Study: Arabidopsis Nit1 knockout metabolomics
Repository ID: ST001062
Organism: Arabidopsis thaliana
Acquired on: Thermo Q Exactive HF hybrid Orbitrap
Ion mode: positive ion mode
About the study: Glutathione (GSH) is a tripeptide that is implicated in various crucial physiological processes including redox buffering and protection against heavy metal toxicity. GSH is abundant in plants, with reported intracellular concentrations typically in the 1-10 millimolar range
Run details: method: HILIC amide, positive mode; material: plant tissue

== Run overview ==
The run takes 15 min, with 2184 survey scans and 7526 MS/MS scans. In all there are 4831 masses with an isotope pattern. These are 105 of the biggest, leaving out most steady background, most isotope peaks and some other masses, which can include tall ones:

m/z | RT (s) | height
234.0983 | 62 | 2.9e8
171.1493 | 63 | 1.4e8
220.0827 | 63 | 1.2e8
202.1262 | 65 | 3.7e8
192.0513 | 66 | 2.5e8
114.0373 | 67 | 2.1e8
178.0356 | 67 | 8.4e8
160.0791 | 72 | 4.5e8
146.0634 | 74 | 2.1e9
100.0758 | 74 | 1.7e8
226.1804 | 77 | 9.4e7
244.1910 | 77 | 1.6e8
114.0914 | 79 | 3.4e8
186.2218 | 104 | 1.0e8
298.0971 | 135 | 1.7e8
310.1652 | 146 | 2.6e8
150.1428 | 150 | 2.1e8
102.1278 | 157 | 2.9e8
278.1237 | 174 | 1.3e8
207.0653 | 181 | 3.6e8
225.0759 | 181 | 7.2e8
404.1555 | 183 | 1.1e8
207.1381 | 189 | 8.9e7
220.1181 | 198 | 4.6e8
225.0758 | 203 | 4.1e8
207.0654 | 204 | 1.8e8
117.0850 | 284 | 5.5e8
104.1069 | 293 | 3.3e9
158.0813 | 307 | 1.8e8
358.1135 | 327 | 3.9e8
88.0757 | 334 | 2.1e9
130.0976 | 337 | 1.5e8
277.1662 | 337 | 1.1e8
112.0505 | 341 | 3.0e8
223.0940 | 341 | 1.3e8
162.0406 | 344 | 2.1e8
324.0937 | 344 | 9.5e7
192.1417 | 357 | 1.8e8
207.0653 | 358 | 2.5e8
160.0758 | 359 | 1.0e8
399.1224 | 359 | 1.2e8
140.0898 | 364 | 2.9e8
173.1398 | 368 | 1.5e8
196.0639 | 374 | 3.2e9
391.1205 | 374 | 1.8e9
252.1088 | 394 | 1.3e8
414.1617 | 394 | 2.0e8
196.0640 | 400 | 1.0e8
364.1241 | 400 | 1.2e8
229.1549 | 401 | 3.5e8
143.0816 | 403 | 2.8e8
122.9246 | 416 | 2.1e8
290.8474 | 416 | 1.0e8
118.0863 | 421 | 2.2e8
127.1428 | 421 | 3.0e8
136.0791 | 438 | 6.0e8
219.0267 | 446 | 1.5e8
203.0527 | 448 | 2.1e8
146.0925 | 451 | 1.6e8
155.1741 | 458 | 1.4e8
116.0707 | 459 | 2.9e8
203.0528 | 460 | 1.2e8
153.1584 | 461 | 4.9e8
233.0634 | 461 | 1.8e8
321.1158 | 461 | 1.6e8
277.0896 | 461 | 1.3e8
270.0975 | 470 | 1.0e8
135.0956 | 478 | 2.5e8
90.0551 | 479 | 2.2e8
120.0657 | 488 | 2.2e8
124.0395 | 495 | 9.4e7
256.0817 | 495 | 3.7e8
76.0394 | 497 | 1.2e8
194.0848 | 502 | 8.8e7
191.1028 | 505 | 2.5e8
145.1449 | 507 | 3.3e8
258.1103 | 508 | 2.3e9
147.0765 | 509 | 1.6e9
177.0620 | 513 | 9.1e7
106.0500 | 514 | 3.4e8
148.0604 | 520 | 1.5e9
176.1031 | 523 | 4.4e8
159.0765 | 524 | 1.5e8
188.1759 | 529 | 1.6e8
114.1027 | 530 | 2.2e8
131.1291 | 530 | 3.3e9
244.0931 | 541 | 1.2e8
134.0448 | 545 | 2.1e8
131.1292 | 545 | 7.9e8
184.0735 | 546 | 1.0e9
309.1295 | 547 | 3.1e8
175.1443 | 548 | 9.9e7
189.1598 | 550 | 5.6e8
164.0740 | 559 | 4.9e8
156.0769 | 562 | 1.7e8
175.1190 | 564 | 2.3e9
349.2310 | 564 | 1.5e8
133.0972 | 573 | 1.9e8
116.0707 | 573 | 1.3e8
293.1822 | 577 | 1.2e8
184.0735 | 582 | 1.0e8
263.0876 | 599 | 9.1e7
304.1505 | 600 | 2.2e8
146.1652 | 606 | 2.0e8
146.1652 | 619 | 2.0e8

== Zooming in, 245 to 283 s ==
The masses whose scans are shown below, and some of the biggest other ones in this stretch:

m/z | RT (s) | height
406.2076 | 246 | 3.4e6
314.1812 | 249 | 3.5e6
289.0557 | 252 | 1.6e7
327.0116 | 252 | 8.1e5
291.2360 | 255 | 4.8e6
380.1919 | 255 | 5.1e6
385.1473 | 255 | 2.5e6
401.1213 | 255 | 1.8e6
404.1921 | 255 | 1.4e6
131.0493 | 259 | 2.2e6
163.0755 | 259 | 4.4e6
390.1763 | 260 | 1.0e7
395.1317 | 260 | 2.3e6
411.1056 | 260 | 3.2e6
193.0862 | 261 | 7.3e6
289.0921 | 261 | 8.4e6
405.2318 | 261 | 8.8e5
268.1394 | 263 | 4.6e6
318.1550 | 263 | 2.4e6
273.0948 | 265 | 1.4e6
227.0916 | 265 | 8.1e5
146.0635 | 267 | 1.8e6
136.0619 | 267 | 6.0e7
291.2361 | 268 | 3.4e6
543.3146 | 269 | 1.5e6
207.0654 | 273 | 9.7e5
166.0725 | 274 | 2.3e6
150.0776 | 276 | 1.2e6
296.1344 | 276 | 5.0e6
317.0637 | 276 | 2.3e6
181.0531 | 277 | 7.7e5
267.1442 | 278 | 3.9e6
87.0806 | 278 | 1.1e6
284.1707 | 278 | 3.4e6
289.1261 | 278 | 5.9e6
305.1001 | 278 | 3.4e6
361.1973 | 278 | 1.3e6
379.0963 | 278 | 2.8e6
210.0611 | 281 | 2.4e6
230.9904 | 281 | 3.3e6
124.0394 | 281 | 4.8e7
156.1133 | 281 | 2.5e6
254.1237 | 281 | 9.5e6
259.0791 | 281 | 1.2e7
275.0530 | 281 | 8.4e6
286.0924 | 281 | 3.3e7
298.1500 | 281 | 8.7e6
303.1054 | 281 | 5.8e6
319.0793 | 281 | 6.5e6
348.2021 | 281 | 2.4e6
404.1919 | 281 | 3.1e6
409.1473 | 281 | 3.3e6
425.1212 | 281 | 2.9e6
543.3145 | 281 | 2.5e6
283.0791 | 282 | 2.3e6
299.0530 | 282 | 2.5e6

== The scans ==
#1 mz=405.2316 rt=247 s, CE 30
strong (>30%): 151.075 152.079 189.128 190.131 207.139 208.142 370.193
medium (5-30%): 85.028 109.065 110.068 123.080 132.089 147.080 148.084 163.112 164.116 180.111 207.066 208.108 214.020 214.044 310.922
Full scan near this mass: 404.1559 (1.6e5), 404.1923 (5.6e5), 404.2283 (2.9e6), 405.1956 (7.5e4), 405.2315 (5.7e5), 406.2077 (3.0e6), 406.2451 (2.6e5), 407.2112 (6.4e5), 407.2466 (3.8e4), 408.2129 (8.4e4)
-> The ion is C19H34NO8+. What was isolated is the M+1 isotope of that ion.

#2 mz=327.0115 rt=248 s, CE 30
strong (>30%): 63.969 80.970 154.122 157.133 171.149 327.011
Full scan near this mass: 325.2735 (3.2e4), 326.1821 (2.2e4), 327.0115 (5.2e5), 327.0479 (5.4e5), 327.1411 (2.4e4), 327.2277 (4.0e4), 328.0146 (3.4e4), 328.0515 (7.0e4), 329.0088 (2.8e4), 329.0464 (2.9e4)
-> The ion is C11H12KO9+. Another ion of the same compound would help confirm this. The spectrum may be mixed.

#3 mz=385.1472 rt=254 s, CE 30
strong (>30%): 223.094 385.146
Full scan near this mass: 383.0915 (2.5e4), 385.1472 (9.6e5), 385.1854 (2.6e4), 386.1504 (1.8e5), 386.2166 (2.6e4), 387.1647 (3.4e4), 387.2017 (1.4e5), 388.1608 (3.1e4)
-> Ion C16H26NaO9+, likely [M+Na]+ of C16H26O9; structure open.
Peaks: 385.146 = C16H26NaO9+ precursor; 223.094 = C10H16NaO4+ (loss of C6H10O5)

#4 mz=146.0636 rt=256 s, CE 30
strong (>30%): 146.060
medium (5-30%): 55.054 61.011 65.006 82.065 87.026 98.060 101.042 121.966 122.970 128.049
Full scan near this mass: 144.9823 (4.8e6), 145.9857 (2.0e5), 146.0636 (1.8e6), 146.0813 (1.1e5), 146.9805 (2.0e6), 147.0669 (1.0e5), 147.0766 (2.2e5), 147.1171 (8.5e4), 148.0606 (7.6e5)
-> Precursor loses CH3NO to 101.042, CH4S to 98.060. Small ions: 98.060 C5H8NO+, 82.065 C5H8N+, 55.054 C4H7+.

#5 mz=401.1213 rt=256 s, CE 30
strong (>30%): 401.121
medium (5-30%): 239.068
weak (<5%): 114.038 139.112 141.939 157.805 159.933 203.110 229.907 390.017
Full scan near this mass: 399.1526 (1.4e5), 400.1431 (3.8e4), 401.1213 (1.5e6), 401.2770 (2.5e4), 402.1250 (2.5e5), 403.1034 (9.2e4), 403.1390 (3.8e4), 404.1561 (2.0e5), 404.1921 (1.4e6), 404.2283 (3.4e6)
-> Appears at about the same time as scan 3, and together they fit one molecule, C16H26O9, as [M+Na]+ there and [M+K]+ here. Without that clue: The ion is C19H22NaO8+. A better scan would help confirm this.

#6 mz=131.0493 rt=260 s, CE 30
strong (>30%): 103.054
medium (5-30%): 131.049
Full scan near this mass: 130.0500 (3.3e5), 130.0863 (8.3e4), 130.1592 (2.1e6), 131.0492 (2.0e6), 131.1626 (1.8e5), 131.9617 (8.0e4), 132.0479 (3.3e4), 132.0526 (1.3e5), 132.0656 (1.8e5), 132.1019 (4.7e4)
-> The ion is C9H7O+. A better scan would help confirm this.
Peaks: 131.049 = C9H7O+ precursor; 103.054 = C8H7+ (loss of CO)
Structure candidates for C9H8O2 [M+H-H2O]+, most likely first: 22% Cinnamic acid, O=C(O)C=Cc1ccccc1; 78% none of these

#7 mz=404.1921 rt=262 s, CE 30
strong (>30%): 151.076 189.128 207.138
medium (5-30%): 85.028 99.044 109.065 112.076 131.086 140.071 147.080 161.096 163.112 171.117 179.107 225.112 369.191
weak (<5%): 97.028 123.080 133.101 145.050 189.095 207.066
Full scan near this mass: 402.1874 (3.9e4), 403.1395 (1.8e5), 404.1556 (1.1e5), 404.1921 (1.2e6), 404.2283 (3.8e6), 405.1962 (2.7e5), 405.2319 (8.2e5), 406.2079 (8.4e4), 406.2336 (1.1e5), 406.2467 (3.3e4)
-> Ion C18H30NO9+, likely [M+NH4]+ of C18H26O9; structure open. The spectrum may be mixed.
Peaks: 225.112 = C12H17O4+ (loss of C6H13NO5); 207.138 = C13H19O2+ (loss of C5H11NO7); 207.066 = C11H11O4+; 189.128 = C13H17O+; 179.107 = C11H15O2+; 171.117 = C13H15+; 163.112 = C11H15O+; 161.096 = C11H13O+; 151.076 = C9H11O2+; 147.080 = C10H11O+; 145.050 = C6H9O4+; 133.101 = C10H13+; 131.086 = C10H11+; 123.080 = C8H11O+; 109.065 = C7H9O+; 99.044 = C5H7O2+; 97.028 = C5H5O2+; 85.028 = C4H5O2+

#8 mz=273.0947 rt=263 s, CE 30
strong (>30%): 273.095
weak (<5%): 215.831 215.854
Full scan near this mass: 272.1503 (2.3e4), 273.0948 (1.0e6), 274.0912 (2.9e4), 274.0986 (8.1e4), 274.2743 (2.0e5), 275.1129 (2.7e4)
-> The ion is C10H18NaO7+. Another ion of the same compound would help confirm this.

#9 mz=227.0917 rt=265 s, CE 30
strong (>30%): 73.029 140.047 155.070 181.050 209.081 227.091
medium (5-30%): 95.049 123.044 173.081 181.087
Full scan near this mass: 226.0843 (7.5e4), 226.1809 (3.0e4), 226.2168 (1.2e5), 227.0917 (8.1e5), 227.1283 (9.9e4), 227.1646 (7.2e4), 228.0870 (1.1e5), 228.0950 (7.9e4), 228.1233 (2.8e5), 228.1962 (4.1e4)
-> Likely COc1cc(C(=O)CCO)cc(OC)c1O (C11H14O5, [M+H]+). Likely class: Organooxygen compounds.
Peaks: 227.091 = C11H15O5+ precursor; 209.081 = C11H13O4+ (loss of H2O); 181.087 = C10H13O3+ (loss of CH2O2); 181.050 = C9H9O4+ (loss of C2H6O); 173.081 = C8H13O4+ (loss of C3H2O); 155.070 = C8H11O3+ (*c1cc(OC)c(O)c(OC)c1); 140.047 = C7H8O3+•; 123.044 = C7H7O2+ (loss of C4H8O3); 95.049 = C6H7O+ (loss of C5H8O4); 73.029 = C3H5O2+ (loss of C8H10O3)
Structure candidates for C11H14O5 [M+H]+, most likely first: 73% COc1cc(C(=O)CCO)cc(OC)c1O; 27% none of these

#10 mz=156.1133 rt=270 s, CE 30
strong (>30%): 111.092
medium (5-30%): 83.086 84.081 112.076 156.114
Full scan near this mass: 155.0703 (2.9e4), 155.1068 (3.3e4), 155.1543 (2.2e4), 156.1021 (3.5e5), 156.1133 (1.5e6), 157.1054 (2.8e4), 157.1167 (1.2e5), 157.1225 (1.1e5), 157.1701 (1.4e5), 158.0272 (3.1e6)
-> Ion C7H14N3O+, likely [M+H]+ of C7H13N3O; structure open.
Peaks: 156.114 = C7H14N3O+ precursor; 112.076 = C6H10NO+ (loss of CH4N2); 111.092 = C6H11N2+ (loss of CH3NO); 84.081 = C5H10N+ (loss of C2H4N2O); 83.086 = C6H11+ (loss of CH3N3O)

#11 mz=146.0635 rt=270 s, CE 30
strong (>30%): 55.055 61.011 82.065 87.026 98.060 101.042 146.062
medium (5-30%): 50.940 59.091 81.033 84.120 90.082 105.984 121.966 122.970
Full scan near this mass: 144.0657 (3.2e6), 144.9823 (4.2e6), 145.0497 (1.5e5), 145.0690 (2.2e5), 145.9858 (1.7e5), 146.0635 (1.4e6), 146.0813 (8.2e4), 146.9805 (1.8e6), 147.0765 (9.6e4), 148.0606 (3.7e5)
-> The ion is C6H12NOS+.
Peaks: 146.062 = C6H12NOS+ precursor; 101.042 = C5H9S+ (loss of CH3NO); 98.060 = C5H8NO+ (loss of CH4S); 87.026 = C4H7S+ (loss of C2H5NO); 82.065 = C5H8N+ (loss of CH4OS); 81.033 = C5H5O+; 61.011 = C2H5S+ (loss of C4H7NO); 55.055 = C4H7+ (loss of C2H5NOS)

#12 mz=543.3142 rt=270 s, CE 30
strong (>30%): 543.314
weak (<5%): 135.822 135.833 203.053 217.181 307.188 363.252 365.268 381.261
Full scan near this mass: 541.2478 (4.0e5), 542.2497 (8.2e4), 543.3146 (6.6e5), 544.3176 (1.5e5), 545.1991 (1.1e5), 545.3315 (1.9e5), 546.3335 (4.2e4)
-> Ion C26H48NaO10+, likely [M+Na]+ of C26H48O10; structure open.
Peaks: 543.314 = C26H48NaO10+ precursor; 381.261 = C20H38NaO5+ (loss of C6H10O5); 365.268 = C20H38NaO4+ (loss of C6H10O6); 363.252 = C20H36NaO4+ (loss of C6H12O6); 307.188 = C16H28NaO4+; 217.181 = C12H25O3+; 203.053 = C6H12NaO6+

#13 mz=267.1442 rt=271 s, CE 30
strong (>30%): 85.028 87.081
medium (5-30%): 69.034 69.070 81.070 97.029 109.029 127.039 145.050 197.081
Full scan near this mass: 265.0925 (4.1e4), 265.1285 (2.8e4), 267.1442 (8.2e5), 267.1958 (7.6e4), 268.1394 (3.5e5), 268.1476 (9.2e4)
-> Ion C11H23O7+, likely [M+H]+ of C11H22O7; structure open.
Peaks: 197.081 = C10H13O4+; 145.050 = C6H9O4+; 127.039 = C6H7O3+; 109.029 = C6H5O2+; 97.029 = C5H5O2+; 87.081 = C5H11O+ (loss of C6H12O6); 85.028 = C4H5O2+; 81.070 = C6H9+; 69.070 = C5H9+ (loss of C6H14O7); 69.034 = C4H5O+
Structure candidates for C11H22O7 [M+H]+, most likely first: 15% 2-(hydroxymethyl)-6-(4-hydroxypentoxy)oxane-3,4,5-triol, CC(O)CCCOC1OC(CO)C(O)C(O)C1O; 3% CC(CCO)COC1OC(CO)C(O)C(O)C1O (in silico); 82% none of these

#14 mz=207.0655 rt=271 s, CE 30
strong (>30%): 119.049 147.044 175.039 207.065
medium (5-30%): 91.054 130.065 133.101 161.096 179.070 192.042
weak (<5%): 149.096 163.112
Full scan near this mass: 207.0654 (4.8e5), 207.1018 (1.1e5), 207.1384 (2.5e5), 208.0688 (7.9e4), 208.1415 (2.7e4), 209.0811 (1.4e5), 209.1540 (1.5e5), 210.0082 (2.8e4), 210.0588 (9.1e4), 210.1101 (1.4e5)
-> The ion is C11H11O4+. Possibly formed in the source.
Peaks: 207.065 = C11H11O4+ precursor; 179.070 = C10H11O3+ (loss of CO); 175.039 = C10H7O3+ (loss of CH4O); 147.044 = C9H7O2+ (loss of C2H4O2); 119.049 = C8H7O+ (loss of C3H4O3); 91.054 = C7H7+ (loss of C4H4O4)

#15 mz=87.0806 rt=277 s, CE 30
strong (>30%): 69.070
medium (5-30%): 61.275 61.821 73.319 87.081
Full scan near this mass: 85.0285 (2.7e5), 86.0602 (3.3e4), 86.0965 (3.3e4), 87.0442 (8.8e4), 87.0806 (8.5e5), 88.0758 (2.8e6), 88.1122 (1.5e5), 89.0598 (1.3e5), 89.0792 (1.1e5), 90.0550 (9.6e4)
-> Elutes with scan 13, whose fragments include this mass, so it may be a piece formed before the scan. Without that clue: The ion is C5H11O+. A better scan would help confirm this.
Peaks: 87.081 = C5H11O+ precursor; 69.070 = C5H9+ (loss of H2O)
Structure candidates for C5H10O [M+H]+, most likely first: 14% Cyclopentanol, OC1CCCC1; 5% 2-methyl-3-buten-2-ol, C=CC(C)(C)O; 3% 2,3-dimethyloxetane, CC1COC1C; 78% none of these

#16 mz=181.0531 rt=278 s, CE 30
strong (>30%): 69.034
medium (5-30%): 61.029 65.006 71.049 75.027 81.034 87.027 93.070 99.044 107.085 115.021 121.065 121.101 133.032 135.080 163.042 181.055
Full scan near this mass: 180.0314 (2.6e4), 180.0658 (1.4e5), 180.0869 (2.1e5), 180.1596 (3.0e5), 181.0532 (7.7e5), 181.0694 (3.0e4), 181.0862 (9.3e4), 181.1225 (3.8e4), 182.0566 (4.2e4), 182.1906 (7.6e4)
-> Ion C6H13O4S+, likely [M+H]+ of C6H12O4S; structure open.
Peaks: 163.042 = C6H11O3S+ (loss of H2O); 133.032 = C5H9O2S+ (loss of CH4O2); 115.021 = C5H7OS+; 99.044 = C5H7O2+; 87.027 = C4H7S+ (loss of C2H6O4); 81.034 = C5H5O+; 75.027 = C3H7S+ (loss of C3H6O4); 71.049 = C4H7O+ (loss of C2H6O3S); 69.034 = C4H5O+; 65.006 = CH5OS+ (loss of C5H8O3); 61.029 = C2H5O2+ (loss of C4H8O2S)
Structure candidates for C6H12O4S [M+H]+, most likely first: 7% C[S+]([O-])C=CC(O)C(O)CO (in silico); 4% 5-(hydroxymethyl)-3-methylsulfanyloxolane-2,4-diol, CSC1C(O)OC(CO)C1O; 3% 2-(hydroxymethyl)-4-methylsulfanyloxolane-3,4-diol, CSC1(O)COC(CO)C1O; 86% none of these

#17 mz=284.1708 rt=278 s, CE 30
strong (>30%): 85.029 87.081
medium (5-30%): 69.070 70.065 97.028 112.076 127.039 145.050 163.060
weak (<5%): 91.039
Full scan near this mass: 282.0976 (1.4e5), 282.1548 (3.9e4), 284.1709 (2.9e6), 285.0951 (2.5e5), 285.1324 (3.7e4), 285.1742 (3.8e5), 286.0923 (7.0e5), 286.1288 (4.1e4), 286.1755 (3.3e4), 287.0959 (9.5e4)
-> Elutes with scan 13, and the two masses fit one molecule, C11H22O7, as [M+H]+ there and [M+NH4]+ here. So this ion is probably C11H26NO7+.
Peaks: 145.050 = C6H9O4+; 127.039 = C6H7O3+; 97.028 = C5H5O2+; 91.039 = C3H7O3+ (loss of C8H19NO4); 87.081 = C5H11O+ (loss of C6H15NO6); 85.029 = C4H5O2+; 69.070 = C5H9+

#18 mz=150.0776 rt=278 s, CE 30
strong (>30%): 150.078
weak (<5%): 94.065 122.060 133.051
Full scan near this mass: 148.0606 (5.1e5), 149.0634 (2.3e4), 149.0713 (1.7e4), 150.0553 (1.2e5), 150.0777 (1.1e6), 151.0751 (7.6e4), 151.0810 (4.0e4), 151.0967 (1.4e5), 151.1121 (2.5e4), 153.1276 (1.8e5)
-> Ion C6H8N5+, likely [M+H]+ of C6H7N5; structure open.
Peaks: 150.078 = C6H8N5+ precursor; 133.051 = C6H5N4+ (loss of NH3)
Structure candidates for C6H7N5 [M+H]+, most likely first: 7% 3-methyladenine, Cn1cnc(N)c2ncnc1-2; 7% 7-Methyladenine, Cn1cnc2ncnc(N)c21; 6% 6-amino-9-methyl-9H-purin-9-ium, CN1C=Nc2c(N)ncnc21; 80% none of these

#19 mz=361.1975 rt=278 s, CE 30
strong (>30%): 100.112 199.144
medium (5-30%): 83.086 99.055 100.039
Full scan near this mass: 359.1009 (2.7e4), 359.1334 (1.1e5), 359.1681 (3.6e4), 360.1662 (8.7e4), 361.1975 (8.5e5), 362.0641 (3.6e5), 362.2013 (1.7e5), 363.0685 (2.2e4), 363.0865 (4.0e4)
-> Ion C16H29N2O7+, likely [M+H]+ of C16H28N2O7; structure open.
Peaks: 199.144 = C10H19N2O2+ (loss of C6H10O5); 100.112 = C6H14N+; 100.039 = C4H6NO2+; 99.055 = C4H7N2O+; 83.086 = C6H11+

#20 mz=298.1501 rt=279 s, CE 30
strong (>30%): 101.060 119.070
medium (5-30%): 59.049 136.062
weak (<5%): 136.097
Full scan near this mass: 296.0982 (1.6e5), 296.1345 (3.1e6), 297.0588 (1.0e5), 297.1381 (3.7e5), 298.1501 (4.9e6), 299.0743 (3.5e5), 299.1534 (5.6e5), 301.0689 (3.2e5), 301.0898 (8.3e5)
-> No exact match. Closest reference: 2-methylidene-4-[(2R,3R,4S,5S,6R)-3,4,5-trihydroxy-6-(hydroxymethyl)oxan-2-yl]oxybutanoic acid, C=C(CCOC1OC(CO)C(O)C(O)C1O)C(=O)O ([M+NH4]+ 296.1340), shifted by +2.0157 (+H2). 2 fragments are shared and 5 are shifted. That gives C11H20O8 ([M+NH4]+). Treat the relationship as a lead only.
Peaks: 136.097 = C5H14NO3+ (loss of C6H10O5); 119.070 = C5H11O3+ (loss of C6H13NO5); 101.060 = C5H9O2+ (loss of C6H15NO6); 59.049 = C3H7O+

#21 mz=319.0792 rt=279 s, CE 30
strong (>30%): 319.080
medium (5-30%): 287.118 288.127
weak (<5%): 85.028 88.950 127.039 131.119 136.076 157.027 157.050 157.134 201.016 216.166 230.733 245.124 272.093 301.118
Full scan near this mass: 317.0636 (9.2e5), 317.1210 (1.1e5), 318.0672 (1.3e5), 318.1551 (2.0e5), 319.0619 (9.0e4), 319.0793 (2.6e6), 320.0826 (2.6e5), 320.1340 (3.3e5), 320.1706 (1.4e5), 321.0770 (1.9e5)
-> Appears at about the same time as scan 20, and together they fit one molecule, C11H20O8, as [M+NH4]+ there and [M+K]+ here. So this ion is probably C11H20KO8+.

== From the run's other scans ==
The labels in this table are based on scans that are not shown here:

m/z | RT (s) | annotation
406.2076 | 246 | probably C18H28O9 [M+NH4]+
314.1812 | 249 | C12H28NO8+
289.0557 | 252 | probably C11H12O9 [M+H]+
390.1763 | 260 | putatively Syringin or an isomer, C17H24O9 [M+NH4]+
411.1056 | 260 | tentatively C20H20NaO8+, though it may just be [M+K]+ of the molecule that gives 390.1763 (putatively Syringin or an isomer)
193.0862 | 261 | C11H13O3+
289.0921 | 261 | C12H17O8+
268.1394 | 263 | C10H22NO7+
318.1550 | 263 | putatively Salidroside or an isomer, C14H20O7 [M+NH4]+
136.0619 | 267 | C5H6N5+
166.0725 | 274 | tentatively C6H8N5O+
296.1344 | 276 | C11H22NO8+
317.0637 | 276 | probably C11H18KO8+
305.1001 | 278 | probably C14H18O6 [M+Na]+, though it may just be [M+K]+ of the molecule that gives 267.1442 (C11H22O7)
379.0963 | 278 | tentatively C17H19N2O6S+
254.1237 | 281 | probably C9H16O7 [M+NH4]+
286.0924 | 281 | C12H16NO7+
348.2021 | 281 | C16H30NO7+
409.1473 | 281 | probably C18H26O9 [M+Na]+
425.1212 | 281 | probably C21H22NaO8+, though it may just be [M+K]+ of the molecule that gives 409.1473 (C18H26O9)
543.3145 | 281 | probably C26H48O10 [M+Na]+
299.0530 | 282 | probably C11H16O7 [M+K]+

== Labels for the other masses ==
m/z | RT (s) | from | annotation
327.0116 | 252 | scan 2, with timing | probably [M+K]+ of the molecule that gives 289.0557 (C11H12O9)
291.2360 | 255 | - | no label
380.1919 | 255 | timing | probably [M+NH4]+ of the molecule that gives 385.1473 (C16H26O9)
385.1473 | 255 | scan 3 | probably C16H26O9 [M+Na]+
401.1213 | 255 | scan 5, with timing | probably C19H22NaO8+, though it may just be [M+K]+ of the molecule that gives 385.1473 (C16H26O9)
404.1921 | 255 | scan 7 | probably C18H26O9 [M+NH4]+ (the spectrum may be mixed)
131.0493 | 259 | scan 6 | probably C9H7O+
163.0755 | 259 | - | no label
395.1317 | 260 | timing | probably [M+Na]+ of the molecule that gives 390.1763 (putatively Syringin or an isomer)
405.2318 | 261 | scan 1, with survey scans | probably an isotope peak of 404.2283
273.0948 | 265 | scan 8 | probably C10H18NaO7+
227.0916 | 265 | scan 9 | likely COc1cc(C(=O)CCO)cc(OC)c1O, C11H14O5 [M+H]+
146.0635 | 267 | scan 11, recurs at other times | C6H12NOS+ (perhaps background, or a peak's tail)
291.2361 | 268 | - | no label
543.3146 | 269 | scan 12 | probably C26H48O10 [M+Na]+
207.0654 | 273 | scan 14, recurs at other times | C11H11O4+ (perhaps background, or a peak's tail)
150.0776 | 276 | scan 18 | probably C6H7N5 [M+H]+
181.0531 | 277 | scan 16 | probably C6H12O4S [M+H]+
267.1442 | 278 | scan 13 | probably C11H22O7 [M+H]+
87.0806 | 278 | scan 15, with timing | C5H11O+, probably an in-source fragment of the molecule that gives 267.1442 (C11H22O7)
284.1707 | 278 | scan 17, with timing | probably [M+NH4]+ of the molecule that gives 267.1442 (C11H22O7)
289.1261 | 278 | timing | probably [M+Na]+ of the molecule that gives 267.1442 (C11H22O7)
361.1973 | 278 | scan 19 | probably C16H28N2O7 [M+H]+
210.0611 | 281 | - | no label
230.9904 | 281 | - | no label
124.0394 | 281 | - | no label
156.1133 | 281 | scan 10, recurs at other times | probably C7H13N3O [M+H]+ (perhaps background, or a peak's tail)
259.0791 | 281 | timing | probably [M+Na]+ of the molecule that gives 254.1237 (C9H16O7)
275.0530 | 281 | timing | probably [M+K]+ of the molecule that gives 254.1237 (C9H16O7)
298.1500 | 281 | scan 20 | probably C11H20O8 [M+NH4]+
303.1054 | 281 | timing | probably [M+Na]+ of the molecule that gives 298.1500 (C11H20O8)
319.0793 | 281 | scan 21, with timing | probably [M+K]+ of the molecule that gives 298.1500 (C11H20O8)
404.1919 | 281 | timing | probably [M+NH4]+ of the molecule that gives 409.1473 (C18H26O9)
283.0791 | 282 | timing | probably [M+Na]+ of the molecule that gives 299.0530 (C11H16O7)

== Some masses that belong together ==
- At 252 s, 2 masses probably come from one molecule, C11H12O9: 289.0557 [M+H]+ and 327.0116 [M+K]+.
- At 255 s, 2 masses probably come from one molecule, C16H26O9: 385.1473 [M+Na]+ and 380.1919 [M+NH4]+.
- At 260 s, 2 masses probably come from one molecule, putatively Syringin or an isomer (C17H24O9): 390.1763 [M+NH4]+ and 395.1317 [M+Na]+.
- At 278 s, 4 masses probably come from one molecule, C11H22O7: 267.1442 [M+H]+, 289.1261 [M+Na]+, 284.1707 [M+NH4]+ and 87.0806 fragment.
- At 281 s, 3 masses probably come from one molecule, C11H20O8: 298.1500 [M+NH4]+, 303.1054 [M+Na]+ and 319.0793 [M+K]+.
- At 281 s, 3 masses probably come from one molecule, C9H16O7: 254.1237 [M+NH4]+, 259.0791 [M+Na]+ and 275.0530 [M+K]+.
- At 281 s, 2 masses probably come from one molecule, C18H26O9: 409.1473 [M+Na]+ and 404.1919 [M+NH4]+.
- At 282 s, 2 masses probably come from one molecule, C11H16O7: 299.0530 [M+K]+ and 283.0791 [M+Na]+.